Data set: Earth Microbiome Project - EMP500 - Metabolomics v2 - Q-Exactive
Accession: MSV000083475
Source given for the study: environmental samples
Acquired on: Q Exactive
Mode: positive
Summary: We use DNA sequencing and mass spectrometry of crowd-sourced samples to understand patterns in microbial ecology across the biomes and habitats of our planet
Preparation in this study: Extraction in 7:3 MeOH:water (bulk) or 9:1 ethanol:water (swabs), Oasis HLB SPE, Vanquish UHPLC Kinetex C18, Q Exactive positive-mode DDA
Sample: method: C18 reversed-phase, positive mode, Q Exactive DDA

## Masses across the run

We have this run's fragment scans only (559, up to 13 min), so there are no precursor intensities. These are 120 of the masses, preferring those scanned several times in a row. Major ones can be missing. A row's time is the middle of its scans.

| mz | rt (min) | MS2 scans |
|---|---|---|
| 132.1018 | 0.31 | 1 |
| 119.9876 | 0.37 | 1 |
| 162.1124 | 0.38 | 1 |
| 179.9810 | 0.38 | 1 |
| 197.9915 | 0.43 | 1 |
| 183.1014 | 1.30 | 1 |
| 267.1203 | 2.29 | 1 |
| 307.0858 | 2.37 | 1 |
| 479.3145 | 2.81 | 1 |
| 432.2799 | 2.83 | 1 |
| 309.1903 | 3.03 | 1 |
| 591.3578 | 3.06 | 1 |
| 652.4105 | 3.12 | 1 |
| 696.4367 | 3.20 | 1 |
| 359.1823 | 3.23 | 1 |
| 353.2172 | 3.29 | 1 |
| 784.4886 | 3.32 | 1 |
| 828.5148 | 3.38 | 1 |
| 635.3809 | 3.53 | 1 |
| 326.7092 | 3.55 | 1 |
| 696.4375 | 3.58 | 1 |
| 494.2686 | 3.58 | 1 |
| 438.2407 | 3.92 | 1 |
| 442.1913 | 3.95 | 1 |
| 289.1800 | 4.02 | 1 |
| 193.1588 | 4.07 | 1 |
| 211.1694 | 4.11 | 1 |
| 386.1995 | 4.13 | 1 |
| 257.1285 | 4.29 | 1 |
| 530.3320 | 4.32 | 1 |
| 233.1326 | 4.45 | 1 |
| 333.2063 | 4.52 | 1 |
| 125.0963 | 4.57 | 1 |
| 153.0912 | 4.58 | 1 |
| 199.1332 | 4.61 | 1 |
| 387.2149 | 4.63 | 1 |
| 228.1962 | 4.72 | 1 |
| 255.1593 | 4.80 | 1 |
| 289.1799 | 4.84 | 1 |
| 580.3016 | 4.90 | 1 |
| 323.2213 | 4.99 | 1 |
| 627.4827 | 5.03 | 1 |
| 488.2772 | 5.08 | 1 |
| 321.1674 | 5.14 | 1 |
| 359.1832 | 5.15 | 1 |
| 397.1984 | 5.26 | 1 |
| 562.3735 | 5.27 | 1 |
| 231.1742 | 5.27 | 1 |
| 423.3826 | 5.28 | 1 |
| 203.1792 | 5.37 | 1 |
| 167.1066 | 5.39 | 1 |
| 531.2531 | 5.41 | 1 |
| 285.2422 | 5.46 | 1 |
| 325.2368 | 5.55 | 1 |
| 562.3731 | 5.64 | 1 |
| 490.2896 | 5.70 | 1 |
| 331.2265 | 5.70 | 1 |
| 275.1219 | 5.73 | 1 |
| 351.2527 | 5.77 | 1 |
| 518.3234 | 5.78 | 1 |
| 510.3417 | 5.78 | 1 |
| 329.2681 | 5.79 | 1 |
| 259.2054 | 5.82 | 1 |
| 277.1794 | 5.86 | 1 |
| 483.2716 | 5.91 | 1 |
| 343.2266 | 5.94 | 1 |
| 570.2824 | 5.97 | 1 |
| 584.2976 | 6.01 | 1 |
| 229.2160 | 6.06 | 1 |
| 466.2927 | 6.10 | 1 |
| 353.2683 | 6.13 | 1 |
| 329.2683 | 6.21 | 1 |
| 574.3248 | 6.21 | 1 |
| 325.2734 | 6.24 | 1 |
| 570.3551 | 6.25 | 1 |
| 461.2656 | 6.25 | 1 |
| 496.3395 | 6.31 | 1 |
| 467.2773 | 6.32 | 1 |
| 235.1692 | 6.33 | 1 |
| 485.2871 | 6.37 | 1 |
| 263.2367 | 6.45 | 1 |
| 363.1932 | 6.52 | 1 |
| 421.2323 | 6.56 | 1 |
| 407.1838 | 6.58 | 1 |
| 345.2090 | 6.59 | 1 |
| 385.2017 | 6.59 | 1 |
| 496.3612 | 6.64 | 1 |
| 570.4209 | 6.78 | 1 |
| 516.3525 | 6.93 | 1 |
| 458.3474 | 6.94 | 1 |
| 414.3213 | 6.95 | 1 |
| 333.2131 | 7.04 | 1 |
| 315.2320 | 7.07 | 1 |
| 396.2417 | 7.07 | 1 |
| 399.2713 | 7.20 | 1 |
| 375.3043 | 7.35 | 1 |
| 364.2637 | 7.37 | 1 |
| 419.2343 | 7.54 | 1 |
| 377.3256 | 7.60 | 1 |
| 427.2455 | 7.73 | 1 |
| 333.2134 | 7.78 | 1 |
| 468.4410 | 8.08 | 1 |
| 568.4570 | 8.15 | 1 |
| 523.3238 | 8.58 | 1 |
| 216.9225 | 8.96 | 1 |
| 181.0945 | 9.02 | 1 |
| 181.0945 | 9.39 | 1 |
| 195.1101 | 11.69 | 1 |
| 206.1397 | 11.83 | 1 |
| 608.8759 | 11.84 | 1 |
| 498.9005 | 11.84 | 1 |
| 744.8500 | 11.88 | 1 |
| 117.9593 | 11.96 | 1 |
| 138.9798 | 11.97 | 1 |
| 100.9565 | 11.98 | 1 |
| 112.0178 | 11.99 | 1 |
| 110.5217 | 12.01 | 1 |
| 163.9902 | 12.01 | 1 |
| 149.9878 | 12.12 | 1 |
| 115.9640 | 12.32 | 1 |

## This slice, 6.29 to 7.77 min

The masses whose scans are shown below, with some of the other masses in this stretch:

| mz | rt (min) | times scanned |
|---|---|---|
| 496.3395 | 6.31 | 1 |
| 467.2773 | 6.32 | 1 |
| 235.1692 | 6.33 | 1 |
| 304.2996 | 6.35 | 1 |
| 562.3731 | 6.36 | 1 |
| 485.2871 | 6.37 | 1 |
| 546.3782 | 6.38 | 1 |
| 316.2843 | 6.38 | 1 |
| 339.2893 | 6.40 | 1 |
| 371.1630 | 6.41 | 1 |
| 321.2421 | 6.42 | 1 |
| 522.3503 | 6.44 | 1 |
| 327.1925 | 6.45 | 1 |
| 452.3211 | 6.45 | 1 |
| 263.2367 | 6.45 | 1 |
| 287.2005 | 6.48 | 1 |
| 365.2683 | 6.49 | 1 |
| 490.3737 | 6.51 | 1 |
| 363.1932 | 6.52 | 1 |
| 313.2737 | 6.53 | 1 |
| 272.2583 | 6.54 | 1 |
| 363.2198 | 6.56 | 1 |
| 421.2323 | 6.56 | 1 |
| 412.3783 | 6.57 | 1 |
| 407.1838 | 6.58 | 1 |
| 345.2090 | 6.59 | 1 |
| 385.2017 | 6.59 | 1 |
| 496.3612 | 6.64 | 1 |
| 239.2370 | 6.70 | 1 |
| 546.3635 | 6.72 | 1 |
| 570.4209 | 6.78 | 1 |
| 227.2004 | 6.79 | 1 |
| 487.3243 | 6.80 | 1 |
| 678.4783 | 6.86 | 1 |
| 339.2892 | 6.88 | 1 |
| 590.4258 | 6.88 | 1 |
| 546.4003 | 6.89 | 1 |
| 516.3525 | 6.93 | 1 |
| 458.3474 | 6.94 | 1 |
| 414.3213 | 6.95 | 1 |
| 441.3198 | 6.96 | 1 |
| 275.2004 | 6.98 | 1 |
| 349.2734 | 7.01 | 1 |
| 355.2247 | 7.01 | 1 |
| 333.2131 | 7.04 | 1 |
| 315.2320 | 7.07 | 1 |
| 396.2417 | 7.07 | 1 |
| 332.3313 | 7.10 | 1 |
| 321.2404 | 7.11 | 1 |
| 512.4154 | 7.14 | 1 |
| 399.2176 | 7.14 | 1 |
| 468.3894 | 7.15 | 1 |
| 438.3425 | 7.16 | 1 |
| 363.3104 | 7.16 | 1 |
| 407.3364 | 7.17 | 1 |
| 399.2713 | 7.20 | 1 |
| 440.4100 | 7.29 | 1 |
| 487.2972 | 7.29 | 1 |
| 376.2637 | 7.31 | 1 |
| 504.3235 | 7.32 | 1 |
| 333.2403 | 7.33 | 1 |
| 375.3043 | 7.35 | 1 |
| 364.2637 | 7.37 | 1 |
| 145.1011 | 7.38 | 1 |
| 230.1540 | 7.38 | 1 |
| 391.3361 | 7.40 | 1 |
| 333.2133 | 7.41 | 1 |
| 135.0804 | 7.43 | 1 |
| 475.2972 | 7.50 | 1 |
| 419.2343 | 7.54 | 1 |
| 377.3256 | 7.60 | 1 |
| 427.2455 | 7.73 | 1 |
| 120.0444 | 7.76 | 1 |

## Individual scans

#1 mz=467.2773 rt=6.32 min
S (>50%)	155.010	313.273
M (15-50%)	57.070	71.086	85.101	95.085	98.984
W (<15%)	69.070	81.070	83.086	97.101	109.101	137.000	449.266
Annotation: Best ion formula, uncertain: C22H44O8P+. Estimated probability 0.68.
Peak assignments: 449.266 C22H42O7P+; 313.273 C19H37O3+; 155.010 C3H8O5P+; 137.000 C3H6O4P+; 109.101 C8H13+; 98.984 H4O4P+; 97.101 C7H13+; 95.085 C7H11+; 85.101 C6H13+; 83.086 C6H11+; 81.070 C6H9+; 71.086 C5H11+; 69.070 C5H9+; 57.070 C4H9+

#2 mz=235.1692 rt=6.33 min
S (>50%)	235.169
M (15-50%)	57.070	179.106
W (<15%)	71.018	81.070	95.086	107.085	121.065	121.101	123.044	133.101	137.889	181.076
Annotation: Likely 3,5-Ditert-butyl-4-hydroxybenzaldehyde, CC(C)(C)c1cc(C=O)cc(C(C)(C)C)c1O (C15H22O2, [M+H]+). Estimated probability 0.88.
Peak assignments: 235.169 C15H23O2+ (precursor); 179.106 C11H15O2+ (*c1cc(C=O)cc(C(C)(C)C)c1O); 123.044 C7H7O2+; 121.101 C9H13+; 57.070 C4H9+ (*C(C)(C)C)
Chance of each structure for C15H22O2 [M+H]+: 3,5-Ditert-butyl-4-hydroxybenzaldehyde, CC(C)(C)c1cc(C=O)cc(C(C)(C)C)c1O 88%; 3,5-Di-tert-butylsalicylaldehyde, CC(C)(C)c1cc(C=O)c(O)c(C(C)(C)C)c1 6%; something else 6%

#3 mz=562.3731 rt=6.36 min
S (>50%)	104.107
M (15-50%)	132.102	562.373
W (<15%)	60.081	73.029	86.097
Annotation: Tentatively LDGCC 22:6, CCC=CCC=CCC=CCC=CCC=CCC=CCCC(=O)OCC(O)COC(OCC[N+](C)(C)C)C(=O)[O-] or a related isomer (C32H51NO7, [M+H]+). Estimated probability 0.66.
Peak assignments: 562.373 C32H52NO7+ (precursor); 132.102 C6H14NO2+; 104.107 C5H14NO+; 86.097 C5H12N+; 73.029 C3H5O2+; 60.081 C3H10N+

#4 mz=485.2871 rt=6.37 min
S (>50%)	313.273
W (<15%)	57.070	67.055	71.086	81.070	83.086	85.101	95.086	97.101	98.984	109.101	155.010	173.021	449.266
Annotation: Tentatively the lipid LPG 16:0 (C22H45O9P, [M+H]+). Estimated probability 0.69.
Peak assignments: 449.266 C22H42O7P+; 313.273 C19H37O3+; 155.010 C3H8O5P+; 98.984 H4O4P+; 95.086 C7H11+; 85.101 C6H13+; 83.086 C6H11+; 81.070 C6H9+; 71.086 C5H11+; 57.070 C4H9+

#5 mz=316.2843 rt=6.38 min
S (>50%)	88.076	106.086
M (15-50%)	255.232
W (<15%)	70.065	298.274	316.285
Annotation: [M+H]+ of C18H37NO3; probably N,N-bis(2-hydroxyethyl)tetradecanamide, CCCCCCCCCCCCCC(=O)N(CCO)CCO or a near isomer. Estimated probability 0.73.
Peak assignments: 316.285 C18H38NO3+ (precursor); 255.232 C16H31O2+; 106.086 C4H12NO2+; 88.076 C4H10NO+; 70.065 C4H8N+

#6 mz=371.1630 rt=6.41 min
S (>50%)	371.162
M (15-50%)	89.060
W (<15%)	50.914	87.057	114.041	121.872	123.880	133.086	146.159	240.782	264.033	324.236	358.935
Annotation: By mass alone: 133.086 C6H13O3+, 89.060 C4H9O2+. Possible markers: 133.086 (polyethylene glycol unit), 89.060 (polyethylene glycol unit).

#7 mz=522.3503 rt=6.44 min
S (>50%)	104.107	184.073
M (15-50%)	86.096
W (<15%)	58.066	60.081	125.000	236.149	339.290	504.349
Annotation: Best ion formula, uncertain: C24H54NNaO7P+. Another ion of the same compound would help confirm this. Estimated probability 0.50.
Peak assignments: 104.107 C5H14NO+; 86.096 C5H12N+; 60.081 C3H10N+

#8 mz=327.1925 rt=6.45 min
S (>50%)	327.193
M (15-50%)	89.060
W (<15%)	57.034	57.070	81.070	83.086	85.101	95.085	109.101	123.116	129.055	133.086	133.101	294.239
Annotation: Ion formula C19H28NaO3+; adduct and structure open. Another ion of the same compound would help confirm this. Estimated probability 0.92.
Peak assignments: 327.193 C19H28NaO3+ (precursor); 133.101 C10H13+; 129.055 C6H9O3+; 123.116 C9H15+; 109.101 C8H13+; 95.085 C7H11+; 85.101 C6H13+; 83.086 C6H11+; 81.070 C6H9+; 57.070 C4H9+; 57.034 C3H5O+

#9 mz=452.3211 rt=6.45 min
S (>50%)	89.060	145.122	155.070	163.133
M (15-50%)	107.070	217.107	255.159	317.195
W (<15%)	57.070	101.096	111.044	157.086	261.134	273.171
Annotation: Likely Bis[2-(2-butoxyethoxy)ethyl] hexandioate, CCCCOCCOCCOC(=O)CCCCC(=O)OCCOCCOCCCC (C22H42O8, [M+NH4]+). Estimated probability 0.70.
Peak assignments: 217.107 C10H17O5+; 163.133 C8H19O3+ (*OCCOCCOCCCC); 157.086 C8H13O3+; 155.070 C8H11O3+; 145.122 C8H17O2+ (*CCOCCOCCCC); 111.044 C6H7O2+; 107.070 C4H11O3+; 101.096 C6H13O+ (*CCOCCCC); 89.060 C4H9O2+; 57.070 C4H9+ (*CCCC)
Chance of each structure for C22H42O8 [M+NH4]+: Bis[2-(2-butoxyethoxy)ethyl] hexandioate, CCCCOCCOCCOC(=O)CCCCC(=O)OCCOCCOCCCC 70%; something else 30%

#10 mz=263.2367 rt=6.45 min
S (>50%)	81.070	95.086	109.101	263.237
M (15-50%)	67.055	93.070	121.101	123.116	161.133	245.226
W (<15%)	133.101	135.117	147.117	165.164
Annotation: Ion formula C18H31O+; adduct and structure open. Estimated probability 1.00.
Peak assignments: 263.237 C18H31O+ (precursor); 245.226 C18H29+; 165.164 C12H21+; 161.133 C12H17+; 147.117 C11H15+; 135.117 C10H15+; 133.101 C10H13+; 123.116 C9H15+; 121.101 C9H13+; 109.101 C8H13+; 95.086 C7H11+; 93.070 C7H9+; 81.070 C6H9+; 67.055 C5H7+

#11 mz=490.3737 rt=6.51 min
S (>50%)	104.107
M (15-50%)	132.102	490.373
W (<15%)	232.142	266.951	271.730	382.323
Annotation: [M+H]+ of C26H51NO7; probably LDGCC 16:0, CCCCCCCCCCCCCCCC(=O)OCC(O)COC(OCC[N+](C)(C)C)C(=O)[O-] or a near isomer. Estimated probability 0.81.
Peak assignments: 490.373 C26H52NO7+ (precursor); 132.102 C6H14NO2+; 104.107 C5H14NO+
Chance of each structure: LDGCC 16:0, CCCCCCCCCCCCCCCC(=O)OCC(O)COC(OCC[N+](C)(C)C)C(=O)[O-] as [M+H]+ 50%; LDGCC 16:0, CCCCCCCCCCCCCCCC(=O)OCC(O)COC(OCC[N+](C)(C)C)C(=O)O as [M]+ 5%; something else 45%

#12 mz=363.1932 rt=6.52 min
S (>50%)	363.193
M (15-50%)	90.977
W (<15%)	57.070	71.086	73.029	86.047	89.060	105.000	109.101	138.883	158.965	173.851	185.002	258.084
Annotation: Ion formula C22H28NaO3+; adduct and structure open. Another ion of the same compound would help confirm this.

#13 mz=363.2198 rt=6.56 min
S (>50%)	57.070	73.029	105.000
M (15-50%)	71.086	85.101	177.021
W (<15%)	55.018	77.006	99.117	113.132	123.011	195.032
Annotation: Best ion formula, uncertain: C18H35O5S+. Estimated probability 0.80.
Peak assignments: 177.021 C6H9O4S+; 105.000 C3H5O2S+; 85.101 C6H13+; 73.029 C3H5O2+; 71.086 C5H11+; 57.070 C4H9+; 55.018 C3H3O+
Chance of each structure for C18H34O5S [M+H]+: CCCCCCCCCCCCOC(=O)CCS(=O)CCC(=O)O (in silico) 17%; something else 83%

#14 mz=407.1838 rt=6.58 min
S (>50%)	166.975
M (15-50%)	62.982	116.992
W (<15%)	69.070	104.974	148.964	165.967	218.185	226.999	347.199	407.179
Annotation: Best ion formula, uncertain: C25H27O5+. This scan alone may not settle the call. Much of the strong signal is not assigned to this ion.

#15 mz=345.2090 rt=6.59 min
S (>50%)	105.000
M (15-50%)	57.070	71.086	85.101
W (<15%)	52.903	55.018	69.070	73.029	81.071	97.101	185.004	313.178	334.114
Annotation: Best ion formula, uncertain: C18H33O4S+. Another ion of the same compound would help confirm this. Estimated probability 0.77.
Peak assignments: 105.000 C3H5O2S+; 97.101 C7H13+; 85.101 C6H13+; 73.029 C3H5O2+; 71.086 C5H11+; 69.070 C5H9+; 57.070 C4H9+; 55.018 C3H3O+

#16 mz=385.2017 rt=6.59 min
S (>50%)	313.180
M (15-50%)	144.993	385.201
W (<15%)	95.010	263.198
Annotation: Best ion formula, uncertain: C18H34NaO5S+. Estimated probability 0.71.
Peak assignments: 385.201 C18H34NaO5S+ (precursor); 313.180 C15H30NaO3S+; 263.198 C15H28NaO2+; 144.993 C3H6NaO3S+; 95.010 C3H4NaO2+
Chance of each structure for C18H34O5S [M+Na]+: CCCCCCCCCCCCOC(=O)CCS(=O)CCC(=O)O (in silico) 13%; something else 87%

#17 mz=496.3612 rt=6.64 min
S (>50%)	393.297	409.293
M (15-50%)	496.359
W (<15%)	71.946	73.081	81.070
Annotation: Best ion formula, uncertain: C26H51NNaO6+. This scan alone may not settle the call. Estimated probability 0.73.
Peak assignments: 496.359 C26H51NNaO6+ (precursor); 409.293 C22H42NaO5+; 393.297 C22H42NaO4+; 81.070 C6H9+

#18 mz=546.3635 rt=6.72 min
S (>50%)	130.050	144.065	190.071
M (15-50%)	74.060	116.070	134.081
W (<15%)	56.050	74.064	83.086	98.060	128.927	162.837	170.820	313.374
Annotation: Best ion formula, uncertain: C28H52NO9+. Estimated probability 0.51.
Peak assignments: 190.071 C7H12NO5+; 144.065 C6H10NO3+; 134.081 C5H12NO3+; 130.050 C5H8NO3+; 116.070 C5H10NO2+; 98.060 C5H8NO+; 83.086 C6H11+; 74.060 C3H8NO+; 56.050 C3H6N+

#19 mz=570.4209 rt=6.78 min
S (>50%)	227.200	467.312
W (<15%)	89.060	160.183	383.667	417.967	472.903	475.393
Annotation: Tentatively CCCCCCCCCCCC(=O)OCCOCCOCCOCCOCCOCCOCCOCCO or a related isomer (C28H56O10, [M+NH4]+). Estimated probability 0.53.
Peak assignments: 227.200 C14H27O2+; 89.060 C4H9O2+

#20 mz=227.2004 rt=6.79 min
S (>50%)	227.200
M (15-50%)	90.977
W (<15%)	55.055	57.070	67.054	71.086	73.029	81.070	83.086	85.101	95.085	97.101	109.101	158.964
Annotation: Ion formula C14H27O2+; adduct and structure open.

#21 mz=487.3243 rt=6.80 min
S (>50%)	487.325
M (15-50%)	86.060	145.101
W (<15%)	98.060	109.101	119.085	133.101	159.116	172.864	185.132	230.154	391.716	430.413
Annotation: By mass alone: 145.101 C11H13+, 133.101 C10H13+, 119.085 C9H11+, 109.101 C8H13+, 98.060 C5H8NO+, 86.060 C4H8NO+.

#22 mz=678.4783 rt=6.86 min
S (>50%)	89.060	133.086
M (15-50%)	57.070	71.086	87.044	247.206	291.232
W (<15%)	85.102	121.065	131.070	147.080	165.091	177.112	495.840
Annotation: Ion C35H68NO11+, likely [M+NH4]+ of C35H64O11; structure open. Estimated probability 0.97. Likely class: Phenol ethers.
Peak assignments: 291.232 C19H31O2+; 247.206 C17H27O+; 177.112 C8H17O4+; 165.091 C10H13O2+; 147.080 C10H11O+; 133.086 C6H13O3+; 131.070 C6H11O3+; 121.065 C8H9O+; 89.060 C4H9O2+; 87.044 C4H7O2+; 85.102 C6H13+; 71.086 C5H11+; 57.070 C4H9+
Chance of each structure for C35H64O11 [M+NH4]+: CCCCCCCCCc1ccc(OCCOCCOCCOCCOCCOCCOCCOCCOCCOCCO)cc1 29%; CCCCCCC(C)(C)c1ccc(OCCOCCOCCOCCOCCOCCOCCOCCOCCOCCO)cc1 14%; CC(C)C(C)CC(C)(C)c1ccc(OCCOCCOCCOCCOCCOCCOCCOCCOCCOCCO)cc1 6%; CC(C)CCCCCCc1ccc(OCCOCCOCCOCCOCCOCCOCCOCCOCCOCCO)cc1 3%; something else 48%

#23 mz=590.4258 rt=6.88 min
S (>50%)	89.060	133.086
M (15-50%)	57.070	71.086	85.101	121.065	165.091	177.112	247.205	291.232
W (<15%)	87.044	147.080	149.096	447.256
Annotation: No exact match. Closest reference: Nonoxynol-9, CCCCCCCCCc1ccc(OCCOCCOCCOCCOCCOCCOCCOCCOCCO)cc1 ([M+NH4]+ 634.4525), shifted by -44.0262 (-C2H4O). That gives C31H56O9 ([M+NH4]+).
Peak assignments: 291.232 C19H31O2+; 247.205 C17H27O+; 165.091 C10H13O2+; 149.096 C10H13O+; 147.080 C10H11O+; 121.065 C8H9O+; 87.044 C4H7O2+; 85.101 C6H13+; 71.086 C5H11+; 57.070 C4H9+

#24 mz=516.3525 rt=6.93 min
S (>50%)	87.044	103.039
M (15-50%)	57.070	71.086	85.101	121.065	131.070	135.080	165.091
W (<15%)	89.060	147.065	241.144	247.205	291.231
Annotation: Tentatively CCCCCCCCCc1ccc(OCCOCCOCCOCCOCCOCC(=O)O)cc1 or a related isomer (C27H46O8, [M+NH4]+). Estimated probability 0.52.
Peak assignments: 291.231 C19H31O2+; 247.205 C17H27O+; 241.144 C13H21O4+; 165.091 C10H13O2+; 147.065 C6H11O4+; 135.080 C9H11O+; 131.070 C6H11O3+; 121.065 C8H9O+; 103.039 C4H7O3+; 87.044 C4H7O2+; 85.101 C6H13+; 71.086 C5H11+; 57.070 C4H9+
Chance of each structure for C27H46O8 [M+NH4]+: CCCCCCCCCc1ccc(OCCOCCOCCOCCOCCOCC(=O)O)cc1 42%; CCC(C)CCC(CC)c1ccc(OCCOCCOCCOCCOCCOCC(=O)O)cc1 8%; something else 50%

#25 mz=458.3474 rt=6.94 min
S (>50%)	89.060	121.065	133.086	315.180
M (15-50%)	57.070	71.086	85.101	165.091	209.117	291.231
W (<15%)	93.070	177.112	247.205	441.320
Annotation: Ion C25H48NO6+, likely [M+NH4]+ of C25H44O6; structure open. Estimated probability 0.99. Likely class: Benzene and substituted derivatives.
Peak assignments: 441.320 C25H45O6+; 315.180 C16H27O6+; 247.205 C17H27O+; 209.117 C12H17O3+; 165.091 C10H13O2+; 121.065 C8H9O+; 93.070 C7H9+; 85.101 C6H13+; 71.086 C5H11+; 57.070 C4H9+
Chance of each structure for C25H44O6 [M+NH4]+: CCCCCCC(C)(C)c1ccc(OCCOCCOCCOCCOCCO)cc1 28%; CCCCCCCCCc1ccc(OCCOCCOCCOCCOCCO)cc1 14%; something else 58%

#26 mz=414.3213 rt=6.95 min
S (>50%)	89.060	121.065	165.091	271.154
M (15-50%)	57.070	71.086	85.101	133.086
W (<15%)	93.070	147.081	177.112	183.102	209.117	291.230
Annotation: Ion C23H44NO5+, likely [M+NH4]+ of C23H40O5; structure open. Estimated probability 0.98.
Peak assignments: 271.154 C14H23O5+; 209.117 C12H17O3+; 183.102 C10H15O3+; 165.091 C10H13O2+; 147.081 C10H11O+; 121.065 C8H9O+; 93.070 C7H9+; 85.101 C6H13+; 71.086 C5H11+; 57.070 C4H9+

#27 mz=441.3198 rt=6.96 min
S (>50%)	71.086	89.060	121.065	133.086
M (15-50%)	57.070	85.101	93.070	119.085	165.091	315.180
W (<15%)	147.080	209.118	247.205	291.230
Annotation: Elutes with scan 25, and together they fit one molecule, C25H44O6, as [M+NH4]+ there and [M+H]+ here. Tentatively CCCCCCC(C)(C)c1ccc(OCCOCCOCCOCCOCCO)cc1 or a related isomer (C25H44O6, [M+H]+). Estimated probability 0.51.
Peak assignments: 315.180 C16H27O6+; 247.205 C17H27O+; 209.118 C12H17O3+; 165.091 C10H13O2+; 147.080 C10H11O+; 121.065 C8H9O+; 119.085 C9H11+; 93.070 C7H9+; 85.101 C6H13+; 71.086 C5H11+; 57.070 C4H9+
Chance of each structure for C25H44O6 [M+H]+: CCCCCCC(C)(C)c1ccc(OCCOCCOCCOCCOCCO)cc1 18%; CCCCCCCCCc1ccc(OCCOCCOCCOCCOCCO)cc1 13%; something else 69%

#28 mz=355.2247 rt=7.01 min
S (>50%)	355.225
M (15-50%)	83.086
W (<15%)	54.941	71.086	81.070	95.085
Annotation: Best ion formula, uncertain: C21H32NaO3+. Estimated probability 0.55.
Peak assignments: 355.225 C21H32NaO3+ (precursor); 95.085 C7H11+; 83.086 C6H11+; 81.070 C6H9+; 71.086 C5H11+

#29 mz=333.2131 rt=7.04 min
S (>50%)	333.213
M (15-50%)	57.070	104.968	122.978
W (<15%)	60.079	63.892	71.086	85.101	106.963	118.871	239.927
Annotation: By mass alone: 85.101 C6H13+, 71.086 C5H11+, 57.070 C4H9+.

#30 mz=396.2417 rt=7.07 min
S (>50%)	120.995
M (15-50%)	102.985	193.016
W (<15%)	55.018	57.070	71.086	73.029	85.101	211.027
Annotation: Ion C18H38NO6S+, likely [M+NH4]+ of C18H34O6S; structure open. Estimated probability 0.96.
Peak assignments: 211.027 C6H11O6S+; 193.016 C6H9O5S+; 120.995 C3H5O3S+; 102.985 C3H3O2S+; 73.029 C3H5O2+; 71.086 C5H11+; 57.070 C4H9+
Chance of each structure for C18H34O6S [M+NH4]+: CCCCCCCCCCCCOC(=O)CCS(=O)(=O)CCC(=O)O (in silico) 17%; something else 83%

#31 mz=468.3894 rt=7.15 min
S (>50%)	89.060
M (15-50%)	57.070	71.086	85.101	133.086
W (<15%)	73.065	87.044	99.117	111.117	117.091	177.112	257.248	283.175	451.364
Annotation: Tentatively Hexaethylene glycol monododecyl ether, CCCCCCCCCCCCOCCOCCOCCOCCOCCOCCO or a related isomer (C24H50O7, [M+NH4]+). Estimated probability 0.57.
Peak assignments: 451.364 C24H51O7+; 283.175 C12H27O7+; 257.248 C16H33O2+; 117.091 C6H13O2+; 85.101 C6H13+; 71.086 C5H11+; 57.070 C4H9+

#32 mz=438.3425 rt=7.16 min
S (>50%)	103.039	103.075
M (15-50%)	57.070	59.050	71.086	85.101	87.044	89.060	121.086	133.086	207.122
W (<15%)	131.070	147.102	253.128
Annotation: Ion C22H48NO7+, likely [M+NH4]+ of C22H44O7; structure open. Estimated probability 0.98.
Peak assignments: 253.128 C10H21O7+; 207.122 C9H19O5+; 147.102 C7H15O3+; 133.086 C6H13O3+; 131.070 C6H11O3+; 121.086 C5H13O3+; 103.075 C5H11O2+; 103.039 C4H7O3+; 89.060 C4H9O2+; 87.044 C4H7O2+; 85.101 C6H13+; 71.086 C5H11+; 59.050 C3H7O+; 57.070 C4H9+
Chance of each structure for C22H44O7 [M+NH4]+: 3,6,9,12,15-Pentaoxaheptacosanoicacid, CCCCCCCCCCCCOCCOCCOCCOCCOCC(=O)O 49%; something else 51%

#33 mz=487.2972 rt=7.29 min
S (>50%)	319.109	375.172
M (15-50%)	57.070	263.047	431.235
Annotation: [M+H]+ of C29H43O4P; best candidate, uncertain: CC(C)(C)c1cc2c(c(C(C)(C)C)c1)OP(=O)(O)Oc1c(cc(C(C)(C)C)cc1C(C)(C)C)C2. Estimated probability 0.54.
Peak assignments: 431.235 C25H36O4P+; 375.172 C21H28O4P+; 319.109 C17H20O4P+; 263.047 C13H12O4P+; 57.070 C4H9+
Chance of each structure for C29H43O4P [M+H]+: CC(C)(C)c1cc2c(c(C(C)(C)C)c1)OP(=O)(O)Oc1c(cc(C(C)(C)C)cc1C(C)(C)C)C2 54%; CC(C)(C)c1ccc2c(C(C)(C)C)c1Cc1c(C(C)(C)C)ccc(c1C(C)(C)C)OP(=O)(O)O2 4%; COP1(=O)Oc2c(cc(C(C)(C)C)cc2C(C)(C)C)-c2cc(C(C)(C)C)cc(C(C)(C)C)c2O1 4%; CC(C)(C)c1cc2c(c(C(C)(C)C)c1)Cc1c(cc(C(C)(C)C)cc1C(C)(C)C)OP(=O)(O)O2 4%; something else 34%

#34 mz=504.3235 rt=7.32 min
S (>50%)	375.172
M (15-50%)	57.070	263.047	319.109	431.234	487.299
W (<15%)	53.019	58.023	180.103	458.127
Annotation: Comes out with scan 33, and together they fit one molecule, C29H43O4P, as [M+H]+ there and [M+NH4]+ here. [M+NH4]+ of C29H43O4P; best candidate, uncertain: CC(C)(C)c1cc2c(c(C(C)(C)C)c1)OP(=O)(O)Oc1c(cc(C(C)(C)C)cc1C(C)(C)C)C2. Estimated probability 0.62.
Peak assignments: 487.299 C29H44O4P+; 431.234 C25H36O4P+; 375.172 C21H28O4P+; 319.109 C17H20O4P+; 263.047 C13H12O4P+; 57.070 C4H9+
Chance of each structure for C29H43O4P [M+NH4]+: CC(C)(C)c1cc2c(c(C(C)(C)C)c1)OP(=O)(O)Oc1c(cc(C(C)(C)C)cc1C(C)(C)C)C2 62%; something else 38%

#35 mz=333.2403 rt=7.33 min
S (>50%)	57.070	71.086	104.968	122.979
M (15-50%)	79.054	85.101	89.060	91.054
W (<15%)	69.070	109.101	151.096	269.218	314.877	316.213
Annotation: Neutral losses: NH3 to 316.213. By mass alone: 109.101 C8H13+, 91.054 C7H7+, 89.060 C4H9O2+, 85.101 C6H13+, 79.054 C6H7+, 71.086 C5H11+, 69.070 C5H9+, 57.070 C4H9+. Possible markers: 91.054 (benzyl or tropylium), 89.060 (polyethylene glycol unit).

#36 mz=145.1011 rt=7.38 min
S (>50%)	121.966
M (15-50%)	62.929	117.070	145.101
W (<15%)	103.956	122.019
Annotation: Ion formula C11H13+; adduct and structure open. This scan alone may not settle the call. Much of the strong signal is not assigned to this ion.

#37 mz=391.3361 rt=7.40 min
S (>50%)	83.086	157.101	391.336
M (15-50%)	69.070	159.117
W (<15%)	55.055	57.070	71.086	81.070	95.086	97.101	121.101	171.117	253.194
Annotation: Best ion formula, uncertain: C29H43+. Estimated probability 0.71.
Peak assignments: 391.336 C29H43+ (precursor); 253.194 C19H25+; 171.117 C13H15+; 159.117 C12H15+; 157.101 C12H13+; 121.101 C9H13+; 97.101 C7H13+; 95.086 C7H11+; 83.086 C6H11+; 81.070 C6H9+; 71.086 C5H11+; 69.070 C5H9+; 57.070 C4H9+; 55.055 C4H7+
Chance of each structure for C29H42 [M+H]+: CCC(C=CC(C)C1CCC2C3=C(CCC21C)C1(C)CC=CC=C1C=C3)C(C)C 10%; something else 90%

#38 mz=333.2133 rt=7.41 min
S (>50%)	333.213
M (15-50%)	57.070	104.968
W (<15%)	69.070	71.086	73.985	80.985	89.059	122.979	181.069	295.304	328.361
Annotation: By mass alone: 89.059 C4H9O2+, 71.086 C5H11+, 69.070 C5H9+, 57.070 C4H9+. Possible markers: 89.059 (polyethylene glycol unit).

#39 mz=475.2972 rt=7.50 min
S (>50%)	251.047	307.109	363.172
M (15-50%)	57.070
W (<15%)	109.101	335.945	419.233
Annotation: [M+H]+ of C28H43O4P; best candidate, uncertain: bis(2,4-ditert-butylphenyl) hydrogen phosphate, CC(C)(C)c1ccc(OP(=O)(O)Oc2ccc(C(C)(C)C)cc2C(C)(C)C)c(C(C)(C)C)c1. Estimated probability 0.59.
Peak assignments: 419.233 C24H36O4P+; 363.172 C20H28O4P+; 307.109 C16H20O4P+; 251.047 C12H12O4P+; 57.070 C4H9+
Chance of each structure for C28H43O4P [M+H]+: bis(2,4-ditert-butylphenyl) hydrogen phosphate, CC(C)(C)c1ccc(OP(=O)(O)Oc2ccc(C(C)(C)C)cc2C(C)(C)C)c(C(C)(C)C)c1 59%; something else 41%

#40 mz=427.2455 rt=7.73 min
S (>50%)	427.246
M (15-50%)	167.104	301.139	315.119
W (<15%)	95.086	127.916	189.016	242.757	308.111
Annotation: Ion C24H36NaO5+, likely [M+Na]+ of C24H36O5; structure open. Estimated probability 0.95.
Peak assignments: 427.246 C24H36NaO5+ (precursor); 315.119 C16H20NaO5+; 189.016 C8H6NaO4+; 167.104 C8H16NaO2+; 95.086 C7H11+
Chance of each structure for C24H36O5 [M+Na]+: CCCCC(CC)COC(=O)c1ccccc1C(=O)OCC(CC)CCC(C)=O (in silico) 8%; 2-O-octanoyl 1-O-octyl benzene-1,2-dicarboxylate, CCCCCCCCOC(=O)c1ccccc1C(=O)OC(=O)CCCCCCC 5%; something else 87%

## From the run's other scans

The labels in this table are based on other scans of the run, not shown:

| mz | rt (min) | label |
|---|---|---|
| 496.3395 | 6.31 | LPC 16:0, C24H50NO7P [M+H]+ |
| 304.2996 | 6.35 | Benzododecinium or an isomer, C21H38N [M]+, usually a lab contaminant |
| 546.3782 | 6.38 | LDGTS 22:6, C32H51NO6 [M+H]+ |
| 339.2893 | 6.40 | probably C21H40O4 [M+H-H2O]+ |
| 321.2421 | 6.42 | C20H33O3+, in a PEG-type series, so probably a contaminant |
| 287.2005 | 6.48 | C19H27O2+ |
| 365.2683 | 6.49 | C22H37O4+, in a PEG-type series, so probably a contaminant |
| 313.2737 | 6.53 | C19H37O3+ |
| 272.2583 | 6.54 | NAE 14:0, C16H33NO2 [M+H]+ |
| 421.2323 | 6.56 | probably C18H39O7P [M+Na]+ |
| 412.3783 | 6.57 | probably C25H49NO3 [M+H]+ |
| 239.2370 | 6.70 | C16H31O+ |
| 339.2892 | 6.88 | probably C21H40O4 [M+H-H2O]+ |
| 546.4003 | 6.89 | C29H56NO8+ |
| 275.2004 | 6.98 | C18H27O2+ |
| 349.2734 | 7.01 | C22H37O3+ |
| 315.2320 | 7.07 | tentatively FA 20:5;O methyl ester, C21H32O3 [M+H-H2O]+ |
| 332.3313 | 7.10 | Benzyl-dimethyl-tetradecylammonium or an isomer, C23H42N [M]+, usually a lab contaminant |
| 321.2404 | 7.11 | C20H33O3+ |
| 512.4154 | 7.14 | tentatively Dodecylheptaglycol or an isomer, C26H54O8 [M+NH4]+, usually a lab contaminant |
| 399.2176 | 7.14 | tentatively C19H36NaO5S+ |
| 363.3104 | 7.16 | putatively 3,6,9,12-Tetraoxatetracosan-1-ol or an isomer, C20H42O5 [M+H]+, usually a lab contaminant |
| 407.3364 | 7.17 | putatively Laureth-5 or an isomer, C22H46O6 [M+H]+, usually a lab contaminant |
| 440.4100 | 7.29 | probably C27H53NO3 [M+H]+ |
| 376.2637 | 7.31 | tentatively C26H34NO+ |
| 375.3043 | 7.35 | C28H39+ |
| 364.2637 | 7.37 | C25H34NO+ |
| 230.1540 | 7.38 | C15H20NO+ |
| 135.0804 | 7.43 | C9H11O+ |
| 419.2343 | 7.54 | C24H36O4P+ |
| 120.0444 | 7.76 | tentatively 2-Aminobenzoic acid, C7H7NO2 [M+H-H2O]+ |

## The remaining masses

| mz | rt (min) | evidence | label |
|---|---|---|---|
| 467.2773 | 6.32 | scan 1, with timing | probably [M+H-H2O]+ of the molecule that gives 485.2871 (tentatively LPG 16:0) |
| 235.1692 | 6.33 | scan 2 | likely 3,5-Ditert-butyl-4-hydroxybenzaldehyde, C15H22O2 [M+H]+, usually a lab contaminant |
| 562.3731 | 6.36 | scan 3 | tentatively LDGCC 22:6 or an isomer, C32H51NO7 [M+H]+ |
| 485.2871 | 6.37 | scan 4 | tentatively LPG 16:0, C22H45O9P [M+H]+ |
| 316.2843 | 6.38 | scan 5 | likely N,N-bis(2-hydroxyethyl)tetradecanamide or an isomer, C18H37NO3 [M+H]+, usually a lab contaminant |
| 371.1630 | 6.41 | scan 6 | not assigned |
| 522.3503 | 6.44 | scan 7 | tentatively C24H54NNaO7P+ |
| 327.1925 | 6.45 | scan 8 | probably C19H28NaO3+ |
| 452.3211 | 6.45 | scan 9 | likely Bis[2-(2-butoxyethoxy)ethyl] hexandioate, C22H42O8 [M+NH4]+, usually a lab contaminant |
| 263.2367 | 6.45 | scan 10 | C18H31O+ |
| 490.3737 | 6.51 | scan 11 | likely LDGCC 16:0 or an isomer, C26H51NO7 [M+H]+ |
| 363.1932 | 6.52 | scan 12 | probably C22H28NaO3+ |
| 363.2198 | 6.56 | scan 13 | tentatively C18H35O5S+ |
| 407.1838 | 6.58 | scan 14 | tentatively C25H27O5+ (the spectrum may be mixed) |
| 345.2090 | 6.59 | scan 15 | tentatively C18H33O4S+ |
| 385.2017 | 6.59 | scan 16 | tentatively C18H34NaO5S+ |
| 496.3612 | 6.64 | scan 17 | tentatively C26H51NNaO6+ |
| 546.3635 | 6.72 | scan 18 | tentatively C28H52NO9+ |
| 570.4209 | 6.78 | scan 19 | tentatively CCCCCCCCCCCC(=O)OCCOCCOCCOCCOCCOCCOCCOCCO or an isomer, C28H56O10 [M+NH4]+, usually a lab contaminant |
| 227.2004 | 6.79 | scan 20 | probably C14H27O2+ |
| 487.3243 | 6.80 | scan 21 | not assigned |
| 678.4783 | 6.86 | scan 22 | probably C35H64O11 [M+NH4]+ |
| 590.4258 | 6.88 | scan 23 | probably C31H56O9 [M+NH4]+ |
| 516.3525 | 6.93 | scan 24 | tentatively CCCCCCCCCc1ccc(OCCOCCOCCOCCOCCOCC(=O)O)cc1 or an isomer, C27H46O8 [M+NH4]+, usually a lab contaminant |
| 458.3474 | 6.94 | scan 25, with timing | probably [M+NH4]+ of the molecule that gives 441.3198 (tentatively CCCCCCC(C)(C)c1ccc(OCCOCCOCCOCCOCCO)cc1 or an isomer), usually a lab contaminant |
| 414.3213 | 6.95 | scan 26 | probably C23H40O5 [M+NH4]+ |
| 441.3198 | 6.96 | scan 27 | tentatively CCCCCCC(C)(C)c1ccc(OCCOCCOCCOCCOCCO)cc1 or an isomer, C25H44O6 [M+H]+, usually a lab contaminant |
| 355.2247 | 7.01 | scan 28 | tentatively C21H32NaO3+ |
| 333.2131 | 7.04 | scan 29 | not assigned |
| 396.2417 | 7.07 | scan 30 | probably C18H34O6S [M+NH4]+ |
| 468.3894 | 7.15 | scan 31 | tentatively Hexaethylene glycol monododecyl ether or an isomer, C24H50O7 [M+NH4]+, usually a lab contaminant |
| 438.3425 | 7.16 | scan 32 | probably C22H44O7 [M+NH4]+ |
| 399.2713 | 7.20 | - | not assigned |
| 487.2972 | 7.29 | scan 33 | tentatively CC(C)(C)c1cc2c(c(C(C)(C)C)c1)OP(=O)(O)Oc1c(cc(C(C)(C)C)cc1C(C)(C)C)C2, C29H43O4P [M+H]+, usually a lab contaminant |
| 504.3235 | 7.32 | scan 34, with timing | probably [M+NH4]+ of the molecule that gives 487.2972 (C29H43O4P), usually a lab contaminant |
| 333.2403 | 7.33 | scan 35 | not assigned |
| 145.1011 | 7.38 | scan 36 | probably C11H13+ (the spectrum may be mixed) |
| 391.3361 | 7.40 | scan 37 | tentatively C29H43+ |
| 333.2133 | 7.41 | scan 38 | not assigned |
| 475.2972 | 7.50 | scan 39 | tentatively bis(2,4-ditert-butylphenyl) hydrogen phosphate, C28H43O4P [M+H]+, usually a lab contaminant |
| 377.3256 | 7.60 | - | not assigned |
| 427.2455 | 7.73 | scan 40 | probably C24H36O5 [M+Na]+ |

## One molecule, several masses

- At 6.37 min, 2 masses probably come from one molecule, tentatively LPG 16:0 (C22H45O9P): 485.2871 [M+H]+ and 467.2773 [M+H-H2O]+.
- At 6.96 min, 2 masses probably come from one molecule, tentatively CCCCCCC(C)(C)c1ccc(OCCOCCOCCOCCOCCO)cc1 or an isomer (C25H44O6), usually a lab contaminant: 441.3198 [M+H]+ and 458.3474 [M+NH4]+.
- At 7.29 min, 2 masses probably come from one molecule, tentatively CC(C)(C)c1cc2c(c(C(C)(C)C)c1)OP(=O)(O)Oc1c(cc(C(C)(C)C)cc1C(C)(C)C)C2 (C29H43O4P), usually a lab contaminant: 487.2972 [M+H]+ and 504.3235 [M+NH4]+.